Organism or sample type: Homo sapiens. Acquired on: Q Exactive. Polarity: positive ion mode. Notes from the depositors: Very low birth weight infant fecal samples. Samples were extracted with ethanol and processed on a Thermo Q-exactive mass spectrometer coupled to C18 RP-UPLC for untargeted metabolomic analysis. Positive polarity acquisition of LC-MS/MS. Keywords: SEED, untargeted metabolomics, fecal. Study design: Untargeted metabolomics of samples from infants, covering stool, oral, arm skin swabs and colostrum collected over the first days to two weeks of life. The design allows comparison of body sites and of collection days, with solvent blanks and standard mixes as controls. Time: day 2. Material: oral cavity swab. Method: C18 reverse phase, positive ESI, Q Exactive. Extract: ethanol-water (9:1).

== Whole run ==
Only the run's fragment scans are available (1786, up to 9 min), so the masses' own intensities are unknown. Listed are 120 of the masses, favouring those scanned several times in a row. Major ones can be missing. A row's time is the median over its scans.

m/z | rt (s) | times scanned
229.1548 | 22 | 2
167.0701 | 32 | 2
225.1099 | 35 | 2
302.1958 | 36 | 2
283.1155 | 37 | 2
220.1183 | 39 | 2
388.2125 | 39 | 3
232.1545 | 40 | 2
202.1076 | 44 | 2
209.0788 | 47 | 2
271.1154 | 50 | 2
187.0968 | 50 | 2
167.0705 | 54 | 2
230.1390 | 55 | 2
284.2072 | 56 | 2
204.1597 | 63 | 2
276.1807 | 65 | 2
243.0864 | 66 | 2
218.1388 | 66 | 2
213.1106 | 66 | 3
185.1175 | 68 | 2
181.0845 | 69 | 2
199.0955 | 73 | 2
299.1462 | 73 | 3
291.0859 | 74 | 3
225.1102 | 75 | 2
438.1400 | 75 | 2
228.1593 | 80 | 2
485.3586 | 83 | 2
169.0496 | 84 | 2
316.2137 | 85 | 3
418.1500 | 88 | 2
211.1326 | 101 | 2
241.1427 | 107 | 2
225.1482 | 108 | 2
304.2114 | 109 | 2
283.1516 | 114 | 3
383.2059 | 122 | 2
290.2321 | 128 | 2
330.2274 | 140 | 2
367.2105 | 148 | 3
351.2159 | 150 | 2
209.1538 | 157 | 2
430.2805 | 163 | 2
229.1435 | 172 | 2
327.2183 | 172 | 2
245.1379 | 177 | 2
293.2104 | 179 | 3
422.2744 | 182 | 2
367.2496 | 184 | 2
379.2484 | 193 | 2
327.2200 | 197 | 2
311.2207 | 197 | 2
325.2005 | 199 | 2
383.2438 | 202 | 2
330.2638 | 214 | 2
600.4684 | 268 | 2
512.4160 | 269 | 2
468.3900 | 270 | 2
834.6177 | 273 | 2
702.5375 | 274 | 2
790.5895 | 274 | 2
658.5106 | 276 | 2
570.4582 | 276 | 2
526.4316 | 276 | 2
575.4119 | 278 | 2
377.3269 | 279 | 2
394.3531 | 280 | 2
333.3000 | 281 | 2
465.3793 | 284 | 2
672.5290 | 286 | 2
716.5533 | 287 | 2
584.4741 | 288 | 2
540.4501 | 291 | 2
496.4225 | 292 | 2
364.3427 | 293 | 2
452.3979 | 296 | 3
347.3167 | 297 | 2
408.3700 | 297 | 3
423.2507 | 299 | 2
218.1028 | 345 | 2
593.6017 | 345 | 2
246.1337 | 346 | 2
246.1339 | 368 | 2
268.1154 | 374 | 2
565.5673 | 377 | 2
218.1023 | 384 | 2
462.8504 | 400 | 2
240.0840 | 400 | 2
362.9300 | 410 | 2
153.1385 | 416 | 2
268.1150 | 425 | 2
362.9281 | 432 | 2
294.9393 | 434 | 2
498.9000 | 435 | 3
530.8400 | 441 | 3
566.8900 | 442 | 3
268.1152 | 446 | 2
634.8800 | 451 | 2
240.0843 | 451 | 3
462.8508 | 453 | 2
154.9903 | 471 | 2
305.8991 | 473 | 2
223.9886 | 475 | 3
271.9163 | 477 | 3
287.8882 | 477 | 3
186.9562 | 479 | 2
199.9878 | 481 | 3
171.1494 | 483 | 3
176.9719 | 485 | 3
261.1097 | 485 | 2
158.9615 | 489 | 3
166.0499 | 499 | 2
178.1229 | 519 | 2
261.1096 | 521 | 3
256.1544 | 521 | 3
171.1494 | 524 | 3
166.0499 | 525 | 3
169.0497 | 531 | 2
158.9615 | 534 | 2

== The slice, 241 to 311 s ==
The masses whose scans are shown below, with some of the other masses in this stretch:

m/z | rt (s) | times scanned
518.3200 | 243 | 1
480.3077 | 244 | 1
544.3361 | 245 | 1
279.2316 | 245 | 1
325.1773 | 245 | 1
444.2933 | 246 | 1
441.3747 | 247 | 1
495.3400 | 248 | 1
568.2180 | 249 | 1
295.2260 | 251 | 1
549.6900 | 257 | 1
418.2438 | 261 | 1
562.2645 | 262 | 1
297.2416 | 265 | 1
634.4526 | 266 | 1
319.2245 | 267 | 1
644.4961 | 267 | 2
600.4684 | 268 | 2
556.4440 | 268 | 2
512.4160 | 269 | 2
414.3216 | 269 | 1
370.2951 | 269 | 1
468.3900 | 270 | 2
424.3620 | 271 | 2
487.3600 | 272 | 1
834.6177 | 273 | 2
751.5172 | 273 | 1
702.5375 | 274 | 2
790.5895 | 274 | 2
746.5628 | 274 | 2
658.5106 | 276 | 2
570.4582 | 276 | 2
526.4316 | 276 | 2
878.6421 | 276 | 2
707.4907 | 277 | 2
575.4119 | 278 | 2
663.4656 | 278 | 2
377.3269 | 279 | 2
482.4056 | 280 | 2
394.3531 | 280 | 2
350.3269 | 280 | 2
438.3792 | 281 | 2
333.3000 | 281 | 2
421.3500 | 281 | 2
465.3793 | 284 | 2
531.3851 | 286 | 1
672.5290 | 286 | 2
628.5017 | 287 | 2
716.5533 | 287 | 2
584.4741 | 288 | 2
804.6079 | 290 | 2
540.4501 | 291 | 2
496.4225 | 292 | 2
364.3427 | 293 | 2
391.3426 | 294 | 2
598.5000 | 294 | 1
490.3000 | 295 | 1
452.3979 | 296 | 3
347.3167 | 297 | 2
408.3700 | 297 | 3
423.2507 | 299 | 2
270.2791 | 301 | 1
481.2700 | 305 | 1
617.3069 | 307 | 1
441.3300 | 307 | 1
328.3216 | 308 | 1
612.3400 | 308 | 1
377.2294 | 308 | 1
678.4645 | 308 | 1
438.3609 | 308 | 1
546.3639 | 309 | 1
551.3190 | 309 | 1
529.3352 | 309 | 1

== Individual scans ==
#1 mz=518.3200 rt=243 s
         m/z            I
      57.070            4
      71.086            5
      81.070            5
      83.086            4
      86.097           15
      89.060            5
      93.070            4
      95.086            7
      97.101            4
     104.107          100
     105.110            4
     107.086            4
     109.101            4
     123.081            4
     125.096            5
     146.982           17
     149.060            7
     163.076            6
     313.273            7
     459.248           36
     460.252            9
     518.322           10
Level 3: C24H50NO7P | [M+Na]+ | LPC 16:0 or isomer. The spectrum gives chain length, not branching or attachment site. (lysophosphatidylcholine).
Fragment ions:
- 518.322 C24H50NNaO7P+ (precursor)
- 459.248 C21H41NaO7P+
- 313.273 C19H37O3+
- 146.982 C2H5NaO4P+
- 109.101 C8H13+
- 107.086 C8H11+
- 104.107 C5H14NO+
- 97.101 C7H13+
- 95.086 C7H11+
- 93.070 C7H9+
- 86.097 C5H12N+
- 83.086 C6H11+
- 81.070 C6H9+
- 71.086 C5H11+
- 57.070 C4H9+

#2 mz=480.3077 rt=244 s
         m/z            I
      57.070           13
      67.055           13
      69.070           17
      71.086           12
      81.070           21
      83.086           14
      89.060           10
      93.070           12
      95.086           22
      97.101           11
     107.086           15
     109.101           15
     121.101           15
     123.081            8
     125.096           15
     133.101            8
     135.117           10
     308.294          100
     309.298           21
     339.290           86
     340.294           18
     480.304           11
Level 3: LPE 18:1 | C23H46NO7P | [M+H]+. Double-bond position and branching are not determined.
Fragment ions:
- 480.304 C23H47NO7P+ (precursor)
- 339.290 C21H39O3+
- 308.294 C20H38NO+
- 135.117 C10H15+
- 133.101 C10H13+
- 125.096 C8H13O+
- 123.081 C8H11O+
- 121.101 C9H13+
- 109.101 C8H13+
- 107.086 C8H11+
- 97.101 C7H13+
- 95.086 C7H11+
- 93.070 C7H9+
- 89.060 C4H9O2+
- 83.086 C6H11+
- 81.070 C6H9+
- 71.086 C5H11+
- 69.070 C5H9+
- 67.055 C5H7+
- 57.070 C4H9+

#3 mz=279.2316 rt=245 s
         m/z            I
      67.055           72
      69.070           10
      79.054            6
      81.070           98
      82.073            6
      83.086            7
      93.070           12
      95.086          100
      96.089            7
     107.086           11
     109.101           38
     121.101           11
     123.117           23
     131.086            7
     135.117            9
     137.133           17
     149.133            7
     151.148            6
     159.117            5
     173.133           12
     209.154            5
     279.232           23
The ion is C18H31O2+. Confidence 1.00. Class: Fatty Acyls.
Fragment ions:
- 279.232 C18H31O2+ (precursor)
- 209.154 C13H21O2+
- 151.148 C11H19+
- 149.133 C11H17+
- 137.133 C10H17+
- 135.117 C10H15+
- 131.086 C10H11+
- 123.117 C9H15+
- 121.101 C9H13+
- 109.101 C8H13+
- 107.086 C8H11+
- 95.086 C7H11+
- 93.070 C7H9+
- 83.086 C6H11+
- 81.070 C6H9+
- 79.054 C6H7+
- 69.070 C5H9+
- 67.055 C5H7+

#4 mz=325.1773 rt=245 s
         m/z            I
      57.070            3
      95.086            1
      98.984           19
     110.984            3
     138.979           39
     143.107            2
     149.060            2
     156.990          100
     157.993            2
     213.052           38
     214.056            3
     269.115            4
Likely formula C14H29O6P ([M+H]+, ion C14H30O6P+). Confidence 0.90. Class: Organic phosphonic acids and derivatives.
Fragment ions:
- 213.052 C6H14O6P+
- 156.990 C2H6O6P+
- 138.979 C2H4O5P+
- 98.984 H4O4P+

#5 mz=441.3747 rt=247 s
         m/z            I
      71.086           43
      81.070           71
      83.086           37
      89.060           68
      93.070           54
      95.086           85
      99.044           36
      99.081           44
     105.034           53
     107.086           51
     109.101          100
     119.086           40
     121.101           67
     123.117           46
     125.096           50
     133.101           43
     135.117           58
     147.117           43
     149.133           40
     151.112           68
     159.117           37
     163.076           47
The ion is C30H49O2+. Confidence 0.99.
Fragment ions:
- 163.076 C10H11O2+
- 159.117 C12H15+
- 151.112 C10H15O+
- 149.133 C11H17+
- 147.117 C11H15+
- 135.117 C10H15+
- 133.101 C10H13+
- 125.096 C8H13O+
- 123.117 C9H15+
- 121.101 C9H13+
- 119.086 C9H11+
- 109.101 C8H13+
- 107.086 C8H11+
- 105.034 C7H5O+
- 99.081 C6H11O+
- 99.044 C5H7O2+
- 95.086 C7H11+
- 93.070 C7H9+
- 83.086 C6H11+
- 81.070 C6H9+
- 71.086 C5H11+

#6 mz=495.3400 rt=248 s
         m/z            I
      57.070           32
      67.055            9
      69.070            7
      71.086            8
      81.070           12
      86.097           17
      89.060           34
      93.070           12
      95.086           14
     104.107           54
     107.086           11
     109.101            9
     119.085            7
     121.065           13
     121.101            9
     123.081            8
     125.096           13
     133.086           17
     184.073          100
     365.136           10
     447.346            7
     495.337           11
Fragments with one fitting formula: 121.101 C9H13+, 119.085 C9H11+, 109.101 C8H13+, 107.086 C8H11+, 104.107 C5H14NO+, 95.086 C7H11+, 93.070 C7H9+, 89.060 C4H9O2+, 86.097 C5H12N+, 81.070 C6H9+, 71.086 C5H11+, 69.070 C5H9+, 67.055 C5H7+, 57.070 C4H9+. Often a marker: 104.107 (choline), 89.060 (polyethylene glycol unit); isomers are possible.

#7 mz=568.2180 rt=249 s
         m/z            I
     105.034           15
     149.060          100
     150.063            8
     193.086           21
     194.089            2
Likely formula C30H30O10 ([M+NH4]+, ion C30H34NO10+). Confidence 0.99.
Fragment ions:
- 193.086 C11H13O3+
- 149.060 C9H9O2+
- 105.034 C7H5O+
Candidates for C30H30O10 [M+NH4]+, with the chance of each:
- O=C(OCCOCCOC(=O)c1ccccc1C(=O)OCCOCCOC(=O)c1ccccc1)c1ccccc1 (in silico) (19%)
- other (81%)

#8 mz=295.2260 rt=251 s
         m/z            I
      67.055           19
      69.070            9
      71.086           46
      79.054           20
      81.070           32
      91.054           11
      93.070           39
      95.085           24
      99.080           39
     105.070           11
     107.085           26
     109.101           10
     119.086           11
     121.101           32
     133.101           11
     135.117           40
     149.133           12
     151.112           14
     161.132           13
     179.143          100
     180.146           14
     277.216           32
[M+H]+ of FA 18:3;O, C18H30O3; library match, given at the level the spectrum supports. Only the carbons, unsaturation and extra oxygens of the chain are known. Belongs to fatty acid.
Fragment ions:
- 277.216 C18H29O2+
- 179.143 C12H19O+
- 161.132 C12H17+
- 151.112 C10H15O+
- 149.133 C11H17+
- 135.117 C10H15+
- 133.101 C10H13+
- 121.101 C9H13+
- 119.086 C9H11+
- 109.101 C8H13+
- 107.085 C8H11+
- 105.070 C8H9+
- 99.080 C6H11O+
- 95.085 C7H11+
- 93.070 C7H9+
- 91.054 C7H7+
- 81.070 C6H9+
- 79.054 C6H7+
- 71.086 C5H11+
- 69.070 C5H9+
- 67.055 C5H7+

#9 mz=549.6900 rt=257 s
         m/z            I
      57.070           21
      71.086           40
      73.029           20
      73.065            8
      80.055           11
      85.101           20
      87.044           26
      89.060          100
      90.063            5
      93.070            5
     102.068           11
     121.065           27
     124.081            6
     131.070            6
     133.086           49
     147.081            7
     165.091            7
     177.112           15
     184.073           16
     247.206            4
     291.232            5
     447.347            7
Fragments with one fitting formula: 93.070 C7H9+, 89.060 C4H9O2+, 87.044 C4H7O2+, 85.101 C6H13+, 73.029 C3H5O2+, 71.086 C5H11+, 57.070 C4H9+. Often a marker: 89.060 (polyethylene glycol unit); isomers are possible.

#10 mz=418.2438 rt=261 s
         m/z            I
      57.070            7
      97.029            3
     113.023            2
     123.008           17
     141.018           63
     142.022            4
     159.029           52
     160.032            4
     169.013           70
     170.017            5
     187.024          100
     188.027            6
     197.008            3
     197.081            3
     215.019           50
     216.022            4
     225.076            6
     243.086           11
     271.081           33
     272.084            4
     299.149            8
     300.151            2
Likely formula C20H32O8 ([M+NH4]+, ion C20H36NO8+). Confidence 0.98. Class: Carboxylic acids and derivatives.
Fragment ions:
- 299.149 C15H23O6+
- 243.086 C11H15O6+
- 225.076 C11H13O5+
- 215.019 C8H7O7+
- 187.024 C7H7O6+
- 169.013 C7H5O5+
- 159.029 C6H7O5+
- 141.018 C6H5O4+
- 57.070 C4H9+

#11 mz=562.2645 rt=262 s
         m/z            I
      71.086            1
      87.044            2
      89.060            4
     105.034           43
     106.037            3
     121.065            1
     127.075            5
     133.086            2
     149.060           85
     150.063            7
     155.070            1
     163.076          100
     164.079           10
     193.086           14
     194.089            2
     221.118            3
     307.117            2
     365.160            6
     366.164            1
Likely formula C29H36O10 ([M+NH4]+, ion C29H40NO10+). Confidence 0.90.
Fragment ions:
- 365.160 C19H25O7+
- 193.086 C11H13O3+
- 163.076 C10H11O2+
- 149.060 C9H9O2+
- 127.075 C7H11O2+
- 105.034 C7H5O+

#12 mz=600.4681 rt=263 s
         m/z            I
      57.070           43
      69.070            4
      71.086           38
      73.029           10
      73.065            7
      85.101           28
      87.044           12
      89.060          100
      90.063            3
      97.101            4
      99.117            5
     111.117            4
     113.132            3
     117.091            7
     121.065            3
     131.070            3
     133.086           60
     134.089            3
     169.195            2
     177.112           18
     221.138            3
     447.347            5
Putatively Polidocanol (C30H62O10, [M+NH4]+): CCCCCCCCCCCCOCCOCCOCCOCCOCCOCCOCCOCCOCCO Chain isomers are possible.
Fragment ions:
- 221.138 C10H21O5+
- 177.112 C8H17O4+
- 169.195 C12H25+
- 133.086 C6H13O3+
- 131.070 C6H11O3+
- 117.091 C6H13O2+
- 113.132 C8H17+
- 111.117 C8H15+
- 99.117 C7H15+
- 97.101 C7H13+
- 89.060 C4H9O2+
- 87.044 C4H7O2+
- 85.101 C6H13+
- 73.065 C4H9O+
- 71.086 C5H11+
- 69.070 C5H9+
- 57.070 C4H9+

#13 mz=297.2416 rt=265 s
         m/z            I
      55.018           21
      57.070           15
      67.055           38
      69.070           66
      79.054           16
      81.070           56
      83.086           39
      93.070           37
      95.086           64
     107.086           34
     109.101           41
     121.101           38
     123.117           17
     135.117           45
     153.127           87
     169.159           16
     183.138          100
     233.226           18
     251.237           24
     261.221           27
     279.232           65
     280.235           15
The ion is C18H33O3+. Confidence 1.00. Class: Fatty Acyls.
Fragment ions:
- 279.232 C18H31O2+
- 261.221 C18H29O+
- 251.237 C17H31O+
- 233.226 C17H29+
- 183.138 C11H19O2+
- 169.159 C11H21O+
- 153.127 C10H17O+
- 135.117 C10H15+
- 123.117 C9H15+
- 121.101 C9H13+
- 109.101 C8H13+
- 107.086 C8H11+
- 95.086 C7H11+
- 93.070 C7H9+
- 83.086 C6H11+
- 81.070 C6H9+
- 79.054 C6H7+
- 69.070 C5H9+
- 67.055 C5H7+
- 57.070 C4H9+
- 55.018 C3H3O+

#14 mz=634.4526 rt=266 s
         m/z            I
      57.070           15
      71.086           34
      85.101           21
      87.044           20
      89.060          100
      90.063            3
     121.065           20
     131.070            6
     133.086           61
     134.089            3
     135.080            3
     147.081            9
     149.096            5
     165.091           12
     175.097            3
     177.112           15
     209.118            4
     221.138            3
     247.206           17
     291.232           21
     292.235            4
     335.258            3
[M+NH4]+ of Nonoxynol-9 (C33H60O10); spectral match. CCCCCCCCCc1ccc(OCCOCCOCCOCCOCCOCCOCCOCCOCCO)cc1.
Fragment ions:
- 335.258 C21H35O3+
- 291.232 C19H31O2+
- 247.206 C17H27O+
- 221.138 C10H21O5+
- 209.118 C12H17O3+
- 177.112 C8H17O4+
- 175.097 C8H15O4+
- 165.091 C10H13O2+
- 149.096 C10H13O+
- 147.081 C10H11O+
- 135.080 C9H11O+
- 133.086 C6H13O3+
- 131.070 C6H11O3+
- 121.065 C8H9O+
- 89.060 C4H9O2+
- 87.044 C4H7O2+
- 85.101 C6H13+
- 71.086 C5H11+
- 57.070 C4H9+

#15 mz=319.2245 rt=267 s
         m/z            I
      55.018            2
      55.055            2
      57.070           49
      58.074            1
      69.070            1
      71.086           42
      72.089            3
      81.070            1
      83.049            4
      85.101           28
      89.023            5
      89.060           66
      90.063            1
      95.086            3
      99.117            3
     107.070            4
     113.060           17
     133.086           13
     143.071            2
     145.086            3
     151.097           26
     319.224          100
The ion is C18H32NaO3+. This ion alone may not settle the call. Confidence 0.92.
Fragment ions:
- 319.224 C18H32NaO3+ (precursor)
- 145.086 C7H13O3+
- 113.060 C6H9O2+
- 107.070 C4H11O3+
- 99.117 C7H15+
- 95.086 C7H11+
- 89.023 C3H5O3+
- 85.101 C6H13+
- 83.049 C5H7O+
- 71.086 C5H11+
- 57.070 C4H9+

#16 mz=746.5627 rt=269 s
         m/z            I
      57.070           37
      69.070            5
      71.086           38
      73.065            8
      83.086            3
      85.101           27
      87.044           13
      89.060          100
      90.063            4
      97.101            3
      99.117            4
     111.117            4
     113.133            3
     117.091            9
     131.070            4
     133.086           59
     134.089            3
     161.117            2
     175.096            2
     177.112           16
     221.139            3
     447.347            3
Likely formula C37H76O13 ([M+NH4]+, ion C37H80NO13+). Confidence 0.98.
Fragment ions:
- 177.112 C8H17O4+
- 133.086 C6H13O3+
- 131.070 C6H11O3+
- 117.091 C6H13O2+
- 111.117 C8H15+
- 99.117 C7H15+
- 89.060 C4H9O2+
- 87.044 C4H7O2+
- 85.101 C6H13+
- 73.065 C4H9O+
- 71.086 C5H11+
- 69.070 C5H9+
- 57.070 C4H9+

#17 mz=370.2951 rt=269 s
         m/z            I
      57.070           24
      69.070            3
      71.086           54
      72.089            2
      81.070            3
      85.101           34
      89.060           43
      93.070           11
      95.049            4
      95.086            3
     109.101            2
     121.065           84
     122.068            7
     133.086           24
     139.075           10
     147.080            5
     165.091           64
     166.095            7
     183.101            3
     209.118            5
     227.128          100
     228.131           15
Likely formula C21H36O4 ([M+NH4]+, ion C21H40NO4+). Confidence 0.96.
Fragment ions:
- 227.128 C12H19O4+
- 165.091 C10H13O2+
- 147.080 C10H11O+
- 139.075 C8H11O2+
- 121.065 C8H9O+
- 95.049 C6H7O+
- 93.070 C7H9+
- 85.101 C6H13+
- 71.086 C5H11+
- 57.070 C4H9+
Candidates for C21H36O4 [M+NH4]+, with the chance of each:
- CCCCCCC(C)(C)c1ccc(OCCOCCOCCO)cc1 (29%)
- other (71%)

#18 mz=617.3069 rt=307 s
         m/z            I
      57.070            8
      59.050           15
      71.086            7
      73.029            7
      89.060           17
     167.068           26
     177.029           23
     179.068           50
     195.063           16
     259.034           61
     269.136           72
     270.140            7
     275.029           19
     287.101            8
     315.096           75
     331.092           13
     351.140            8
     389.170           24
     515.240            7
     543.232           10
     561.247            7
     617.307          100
Fragments with one fitting formula: 89.060 C4H9O2+, 73.029 C3H5O2+, 71.086 C5H11+, 59.050 C3H7O+, 57.070 C4H9+. Often a marker: 89.060 (polyethylene glycol unit); isomers are possible.

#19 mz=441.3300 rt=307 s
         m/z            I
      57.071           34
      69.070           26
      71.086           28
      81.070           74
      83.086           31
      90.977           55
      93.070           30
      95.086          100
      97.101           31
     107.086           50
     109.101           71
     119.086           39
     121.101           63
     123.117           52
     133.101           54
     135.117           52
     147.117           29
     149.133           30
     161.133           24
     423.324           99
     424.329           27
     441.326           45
Fragments with one fitting formula: 161.133 C12H17+, 149.133 C11H17+, 147.117 C11H15+, 135.117 C10H15+, 133.101 C10H13+, 123.117 C9H15+, 121.101 C9H13+, 119.086 C9H11+, 109.101 C8H13+, 107.086 C8H11+, 97.101 C7H13+, 95.086 C7H11+, 93.070 C7H9+, 83.086 C6H11+, 81.070 C6H9+, 71.086 C5H11+, 69.070 C5H9+, 57.071 C4H9+. Tentative formulas, best first: C24H45N2O5+, score 0.14.

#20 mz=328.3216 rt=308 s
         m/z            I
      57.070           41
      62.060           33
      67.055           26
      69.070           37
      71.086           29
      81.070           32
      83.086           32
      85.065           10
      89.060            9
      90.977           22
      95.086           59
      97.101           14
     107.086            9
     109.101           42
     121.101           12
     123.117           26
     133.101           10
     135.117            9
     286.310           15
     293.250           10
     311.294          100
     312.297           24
[M+H]+ of C20H41NO2; probably NAE 18:0, CCCCCCCCCCCCCCCCCC(=O)NCCO or a near isomer. Confidence 0.81.
Fragment ions:
- 311.294 C20H39O2+
- 286.310 C18H40NO+
- 135.117 C10H15+
- 133.101 C10H13+
- 123.117 C9H15+
- 121.101 C9H13+
- 109.101 C8H13+
- 107.086 C8H11+
- 97.101 C7H13+
- 95.086 C7H11+
- 85.065 C5H9O+
- 83.086 C6H11+
- 81.070 C6H9+
- 71.086 C5H11+
- 69.070 C5H9+
- 67.055 C5H7+
- 62.060 C2H8NO+
- 57.070 C4H9+
Candidates for C20H41NO2 [M+H]+, with the chance of each:
- NAE 18:0, CCCCCCCCCCCCCCCCCC(=O)NCCO (46%)
- other (54%)

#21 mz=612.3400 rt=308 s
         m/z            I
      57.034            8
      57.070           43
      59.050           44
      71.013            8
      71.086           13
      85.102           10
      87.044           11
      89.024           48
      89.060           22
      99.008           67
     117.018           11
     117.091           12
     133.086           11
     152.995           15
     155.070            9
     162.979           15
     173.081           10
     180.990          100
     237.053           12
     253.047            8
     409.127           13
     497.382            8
Fragments with one fitting formula: 99.008 C4H3O3+, 89.060 C4H9O2+, 89.024 C3H5O3+, 87.044 C4H7O2+, 85.102 C6H13+, 71.086 C5H11+, 71.013 C3H3O2+, 59.050 C3H7O+, 57.070 C4H9+, 57.034 C3H5O+. Often a marker: 89.060 (polyethylene glycol unit); isomers are possible.

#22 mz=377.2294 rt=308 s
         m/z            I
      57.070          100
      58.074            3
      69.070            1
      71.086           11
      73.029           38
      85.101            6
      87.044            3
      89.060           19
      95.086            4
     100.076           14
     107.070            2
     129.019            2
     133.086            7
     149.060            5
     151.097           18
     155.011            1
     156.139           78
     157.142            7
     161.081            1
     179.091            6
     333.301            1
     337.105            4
Fragments with one fitting formula: 89.060 C4H9O2+, 85.101 C6H13+, 73.029 C3H5O2+, 71.086 C5H11+, 57.070 C4H9+. Often a marker: 89.060 (polyethylene glycol unit); isomers are possible. Tentative formulas, best first: C17H33N2O7+, score 0.09.

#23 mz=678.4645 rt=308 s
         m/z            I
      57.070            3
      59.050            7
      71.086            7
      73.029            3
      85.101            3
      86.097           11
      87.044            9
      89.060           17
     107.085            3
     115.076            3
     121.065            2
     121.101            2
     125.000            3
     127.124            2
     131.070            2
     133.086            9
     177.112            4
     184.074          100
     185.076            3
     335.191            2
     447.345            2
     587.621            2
Fragments with one fitting formula: 89.060 C4H9O2+, 87.044 C4H7O2+, 86.097 C5H12N+, 71.086 C5H11+, 59.050 C3H7O+. Often a marker: 89.060 (polyethylene glycol unit); isomers are possible.

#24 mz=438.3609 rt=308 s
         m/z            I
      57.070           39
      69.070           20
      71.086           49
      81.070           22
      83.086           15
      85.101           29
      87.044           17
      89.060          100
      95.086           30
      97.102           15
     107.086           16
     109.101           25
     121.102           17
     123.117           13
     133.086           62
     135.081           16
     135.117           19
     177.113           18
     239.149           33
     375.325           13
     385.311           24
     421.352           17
Likely formula C26H44O4 ([M+NH4]+, ion C26H48NO4+). This scan alone may not settle the call. Confidence 0.73.
Fragment ions:
- 421.352 C26H47NO3+•
- 385.311 C26H41O2+
- 375.325 C25H43O2+
- 135.117 C10H15+
- 135.081 C9H11O+
- 123.117 C9H15+
- 121.102 C9H13+
- 109.101 C8H13+
- 107.086 C8H11+
- 97.102 C7H13+
- 95.086 C7H11+
- 87.044 C4H7O2+
- 85.101 C6H13+
- 83.086 C6H11+
- 81.070 C6H9+
- 71.086 C5H11+
- 69.070 C5H9+
- 57.070 C4H9+

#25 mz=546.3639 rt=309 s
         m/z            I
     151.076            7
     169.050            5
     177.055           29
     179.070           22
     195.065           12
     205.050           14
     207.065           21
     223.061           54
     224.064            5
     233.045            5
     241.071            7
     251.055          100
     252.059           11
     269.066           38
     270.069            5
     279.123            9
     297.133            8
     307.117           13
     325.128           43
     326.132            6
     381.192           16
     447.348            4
Likely formula C28H48O9 ([M+NH4]+, ion C28H52NO9+). Confidence 0.88.
Fragment ions:
- 297.133 C15H21O6+
- 279.123 C15H19O5+
- 269.066 C12H13O7+
- 251.055 C12H11O6+
- 241.071 C11H13O6+
- 233.045 C12H9O5+
- 223.061 C11H11O5+
- 207.065 C11H11O4+
- 205.050 C11H9O4+
- 195.065 C10H11O4+
- 179.070 C10H11O3+
- 177.055 C10H9O3+
- 169.050 C8H9O4+
- 151.076 C9H11O2+

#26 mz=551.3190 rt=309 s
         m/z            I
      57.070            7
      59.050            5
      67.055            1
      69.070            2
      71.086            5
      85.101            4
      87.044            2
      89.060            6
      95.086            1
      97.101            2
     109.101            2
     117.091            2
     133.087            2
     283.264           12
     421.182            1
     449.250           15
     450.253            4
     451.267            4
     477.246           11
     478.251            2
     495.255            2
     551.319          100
Appears at about the same time as scan 25, and together they fit one molecule, C28H48O9, as [M+NH4]+ there and [M+Na]+ here. That would make the ion C28H48NaO9+.
Fragment ions:
- 551.319 C28H48NaO9+ (precursor)
- 495.255 C24H40NaO9+
- 477.246 C24H38NaO8+
- 449.250 C23H38NaO7+
- 421.182 C20H30NaO8+
- 283.264 C18H35O2+
- 133.087 C6H13O3+
- 117.091 C6H13O2+
- 109.101 C8H13+
- 97.101 C7H13+
- 95.086 C7H11+
- 89.060 C4H9O2+
- 87.044 C4H7O2+
- 85.101 C6H13+
- 71.086 C5H11+
- 69.070 C5H9+
- 67.055 C5H7+
- 59.050 C3H7O+
- 57.070 C4H9+

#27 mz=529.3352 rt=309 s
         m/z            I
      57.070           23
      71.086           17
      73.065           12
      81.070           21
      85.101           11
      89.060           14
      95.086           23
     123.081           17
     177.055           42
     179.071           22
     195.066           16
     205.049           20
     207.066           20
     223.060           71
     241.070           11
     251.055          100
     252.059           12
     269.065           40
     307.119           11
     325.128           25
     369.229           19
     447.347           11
Elutes with scan 25, and the two masses fit one molecule, C28H48O9, as [M+NH4]+ there and [M+H]+ here. The ion is then C28H49O9+.
Fragment ions:
- 369.229 C20H33O6+
- 269.065 C12H13O7+
- 251.055 C12H11O6+
- 241.070 C11H13O6+
- 223.060 C11H11O5+
- 207.066 C11H11O4+
- 205.049 C11H9O4+
- 195.066 C10H11O4+
- 179.071 C10H11O3+
- 177.055 C10H9O3+
- 123.081 C8H11O+
- 95.086 C7H11+
- 89.060 C4H9O2+
- 85.101 C6H13+
- 81.070 C6H9+
- 73.065 C4H9O+
- 71.086 C5H11+
- 57.070 C4H9+

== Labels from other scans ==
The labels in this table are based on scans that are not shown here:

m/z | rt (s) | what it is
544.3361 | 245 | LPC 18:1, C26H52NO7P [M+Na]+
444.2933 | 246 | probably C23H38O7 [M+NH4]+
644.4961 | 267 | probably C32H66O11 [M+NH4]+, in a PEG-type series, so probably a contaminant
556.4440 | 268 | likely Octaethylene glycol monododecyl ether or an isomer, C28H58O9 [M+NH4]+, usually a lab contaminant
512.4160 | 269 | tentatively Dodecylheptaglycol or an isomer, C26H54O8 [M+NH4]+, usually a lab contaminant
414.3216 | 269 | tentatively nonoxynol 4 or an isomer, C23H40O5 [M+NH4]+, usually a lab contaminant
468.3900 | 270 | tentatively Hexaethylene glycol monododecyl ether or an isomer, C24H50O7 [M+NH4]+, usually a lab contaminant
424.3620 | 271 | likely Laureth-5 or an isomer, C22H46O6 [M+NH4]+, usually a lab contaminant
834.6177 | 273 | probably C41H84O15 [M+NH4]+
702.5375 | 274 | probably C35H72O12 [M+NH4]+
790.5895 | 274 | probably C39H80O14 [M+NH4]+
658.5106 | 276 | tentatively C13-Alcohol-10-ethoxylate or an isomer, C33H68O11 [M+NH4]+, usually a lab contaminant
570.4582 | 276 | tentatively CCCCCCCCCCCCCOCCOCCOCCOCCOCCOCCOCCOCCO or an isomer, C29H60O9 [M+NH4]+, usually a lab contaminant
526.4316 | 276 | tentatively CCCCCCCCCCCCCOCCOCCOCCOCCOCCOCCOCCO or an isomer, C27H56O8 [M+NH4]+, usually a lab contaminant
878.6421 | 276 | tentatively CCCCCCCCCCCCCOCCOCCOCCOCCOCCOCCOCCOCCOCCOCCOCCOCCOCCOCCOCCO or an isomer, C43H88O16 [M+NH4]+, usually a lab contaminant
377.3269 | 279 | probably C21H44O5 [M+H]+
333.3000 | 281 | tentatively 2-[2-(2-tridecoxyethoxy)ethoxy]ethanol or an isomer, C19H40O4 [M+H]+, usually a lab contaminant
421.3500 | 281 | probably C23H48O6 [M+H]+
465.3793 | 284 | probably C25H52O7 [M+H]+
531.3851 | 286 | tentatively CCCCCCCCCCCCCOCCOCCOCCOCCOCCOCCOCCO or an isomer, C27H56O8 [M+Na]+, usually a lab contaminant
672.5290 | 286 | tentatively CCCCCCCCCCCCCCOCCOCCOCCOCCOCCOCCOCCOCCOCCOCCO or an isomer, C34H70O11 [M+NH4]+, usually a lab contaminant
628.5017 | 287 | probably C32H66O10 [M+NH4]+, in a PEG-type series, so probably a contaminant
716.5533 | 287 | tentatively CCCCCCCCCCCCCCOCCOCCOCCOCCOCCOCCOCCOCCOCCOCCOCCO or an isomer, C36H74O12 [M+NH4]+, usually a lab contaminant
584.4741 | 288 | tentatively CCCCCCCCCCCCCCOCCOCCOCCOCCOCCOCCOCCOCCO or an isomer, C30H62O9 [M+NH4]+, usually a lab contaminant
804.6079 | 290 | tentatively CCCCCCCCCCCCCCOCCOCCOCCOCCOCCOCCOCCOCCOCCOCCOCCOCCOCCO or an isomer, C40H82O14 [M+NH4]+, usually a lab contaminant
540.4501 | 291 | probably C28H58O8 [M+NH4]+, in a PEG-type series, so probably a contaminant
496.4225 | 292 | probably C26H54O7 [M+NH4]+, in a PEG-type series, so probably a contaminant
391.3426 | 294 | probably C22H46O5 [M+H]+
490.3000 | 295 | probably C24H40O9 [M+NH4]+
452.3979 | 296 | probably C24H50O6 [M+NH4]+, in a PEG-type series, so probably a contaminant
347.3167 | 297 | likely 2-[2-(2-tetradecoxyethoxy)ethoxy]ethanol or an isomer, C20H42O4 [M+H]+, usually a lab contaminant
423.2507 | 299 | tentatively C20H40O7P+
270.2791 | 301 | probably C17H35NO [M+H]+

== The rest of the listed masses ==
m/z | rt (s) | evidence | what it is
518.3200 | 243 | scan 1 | tentatively LPC 16:0 or an isomer, C24H50NO7P [M+Na]+
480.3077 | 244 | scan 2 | LPE 18:1, C23H46NO7P [M+H]+
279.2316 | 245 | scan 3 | C18H31O2+
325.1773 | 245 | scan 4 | probably C14H29O6P [M+H]+
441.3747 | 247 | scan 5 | C30H49O2+
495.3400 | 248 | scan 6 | not assigned
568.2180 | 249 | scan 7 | probably C30H30O10 [M+NH4]+
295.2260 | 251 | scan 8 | putatively FA 18:3;O, C18H30O3 [M+H]+
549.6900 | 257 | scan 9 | not assigned
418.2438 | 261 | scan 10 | probably C20H32O8 [M+NH4]+
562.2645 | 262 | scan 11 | probably C29H36O10 [M+NH4]+
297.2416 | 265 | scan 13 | C18H33O3+
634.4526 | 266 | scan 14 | putatively Nonoxynol-9, C33H60O10 [M+NH4]+, usually a lab contaminant
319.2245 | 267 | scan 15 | probably C18H32NaO3+
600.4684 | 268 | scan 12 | putatively Polidocanol or an isomer, C30H62O10 [M+NH4]+, usually a lab contaminant
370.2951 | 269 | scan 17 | probably C21H36O4 [M+NH4]+, in a PEG-type series, so probably a contaminant
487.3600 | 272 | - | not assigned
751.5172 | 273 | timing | probably [M+Na]+ of the molecule that gives 746.5628 (C37H76O13)
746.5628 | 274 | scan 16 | probably C37H76O13 [M+NH4]+
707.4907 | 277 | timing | probably [M+Na]+ of the molecule that gives 702.5375 (C35H72O12)
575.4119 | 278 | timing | probably [M+Na]+ of the molecule that gives 570.4582 (tentatively CCCCCCCCCCCCCOCCOCCOCCOCCOCCOCCOCCOCCO or an isomer), usually a lab contaminant
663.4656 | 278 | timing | probably [M+Na]+ of the molecule that gives 658.5106 (tentatively C13-Alcohol-10-ethoxylate or an isomer), usually a lab contaminant
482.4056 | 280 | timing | probably [M+NH4]+ of the molecule that gives 465.3793 (C25H52O7)
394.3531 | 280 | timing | probably [M+NH4]+ of the molecule that gives 377.3269 (C21H44O5)
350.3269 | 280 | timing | probably [M+NH4]+ of the molecule that gives 333.3000 (tentatively 2-[2-(2-tridecoxyethoxy)ethoxy]ethanol or an isomer), usually a lab contaminant
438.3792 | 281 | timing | probably [M+NH4]+ of the molecule that gives 421.3500 (C23H48O6)
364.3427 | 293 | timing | probably [M+NH4]+ of the molecule that gives 347.3167 (likely 2-[2-(2-tetradecoxyethoxy)ethoxy]ethanol or an isomer), usually a lab contaminant
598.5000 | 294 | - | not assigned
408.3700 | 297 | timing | probably [M+NH4]+ of the molecule that gives 391.3426 (C22H46O5)
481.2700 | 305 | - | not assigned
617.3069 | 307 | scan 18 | not assigned
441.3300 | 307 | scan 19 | not assigned
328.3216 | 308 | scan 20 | likely NAE 18:0 or an isomer, C20H41NO2 [M+H]+
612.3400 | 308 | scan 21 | not assigned
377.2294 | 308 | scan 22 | not assigned
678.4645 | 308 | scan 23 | not assigned
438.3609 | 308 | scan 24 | probably C26H44O4 [M+NH4]+
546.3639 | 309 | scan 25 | probably C28H48O9 [M+NH4]+
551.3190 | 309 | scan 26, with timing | probably [M+Na]+ of the molecule that gives 546.3639 (C28H48O9)
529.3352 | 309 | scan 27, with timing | probably [M+H]+ of the molecule that gives 546.3639 (C28H48O9)

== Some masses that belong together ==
- At 274 s, 2 masses probably come from one molecule, C35H72O12: 702.5375 [M+NH4]+ and 707.4907 [M+Na]+.
- At 274 s, 2 masses probably come from one molecule, C37H76O13: 746.5628 [M+NH4]+ and 751.5172 [M+Na]+.
- At 276 s, 2 masses probably come from one molecule, tentatively C13-Alcohol-10-ethoxylate or an isomer (C33H68O11), usually a lab contaminant: 658.5106 [M+NH4]+ and 663.4656 [M+Na]+.
- At 276 s, 2 masses probably come from one molecule, tentatively CCCCCCCCCCCCCOCCOCCOCCOCCOCCOCCOCCOCCO or an isomer (C29H60O9), usually a lab contaminant: 570.4582 [M+NH4]+ and 575.4119 [M+Na]+.
- At 279 s, 2 masses probably come from one molecule, C21H44O5: 377.3269 [M+H]+ and 394.3531 [M+NH4]+.
- At 281 s, 2 masses probably come from one molecule, tentatively 2-[2-(2-tridecoxyethoxy)ethoxy]ethanol or an isomer (C19H40O4), usually a lab contaminant: 333.3000 [M+H]+ and 350.3269 [M+NH4]+.
- At 281 s, 2 masses probably come from one molecule, C23H48O6: 421.3500 [M+H]+ and 438.3792 [M+NH4]+.
- At 284 s, 2 masses probably come from one molecule, C25H52O7: 465.3793 [M+H]+ and 482.4056 [M+NH4]+.
- At 294 s, 2 masses probably come from one molecule, C22H46O5: 391.3426 [M+H]+ and 408.3700 [M+NH4]+.
- At 297 s, 2 masses probably come from one molecule, likely 2-[2-(2-tetradecoxyethoxy)ethoxy]ethanol or an isomer (C20H42O4), usually a lab contaminant: 347.3167 [M+H]+ and 364.3427 [M+NH4]+.
- At 309 s, 3 masses probably come from one molecule, C28H48O9: 546.3639 [M+NH4]+, 529.3352 [M+H]+ and 551.3190 [M+Na]+.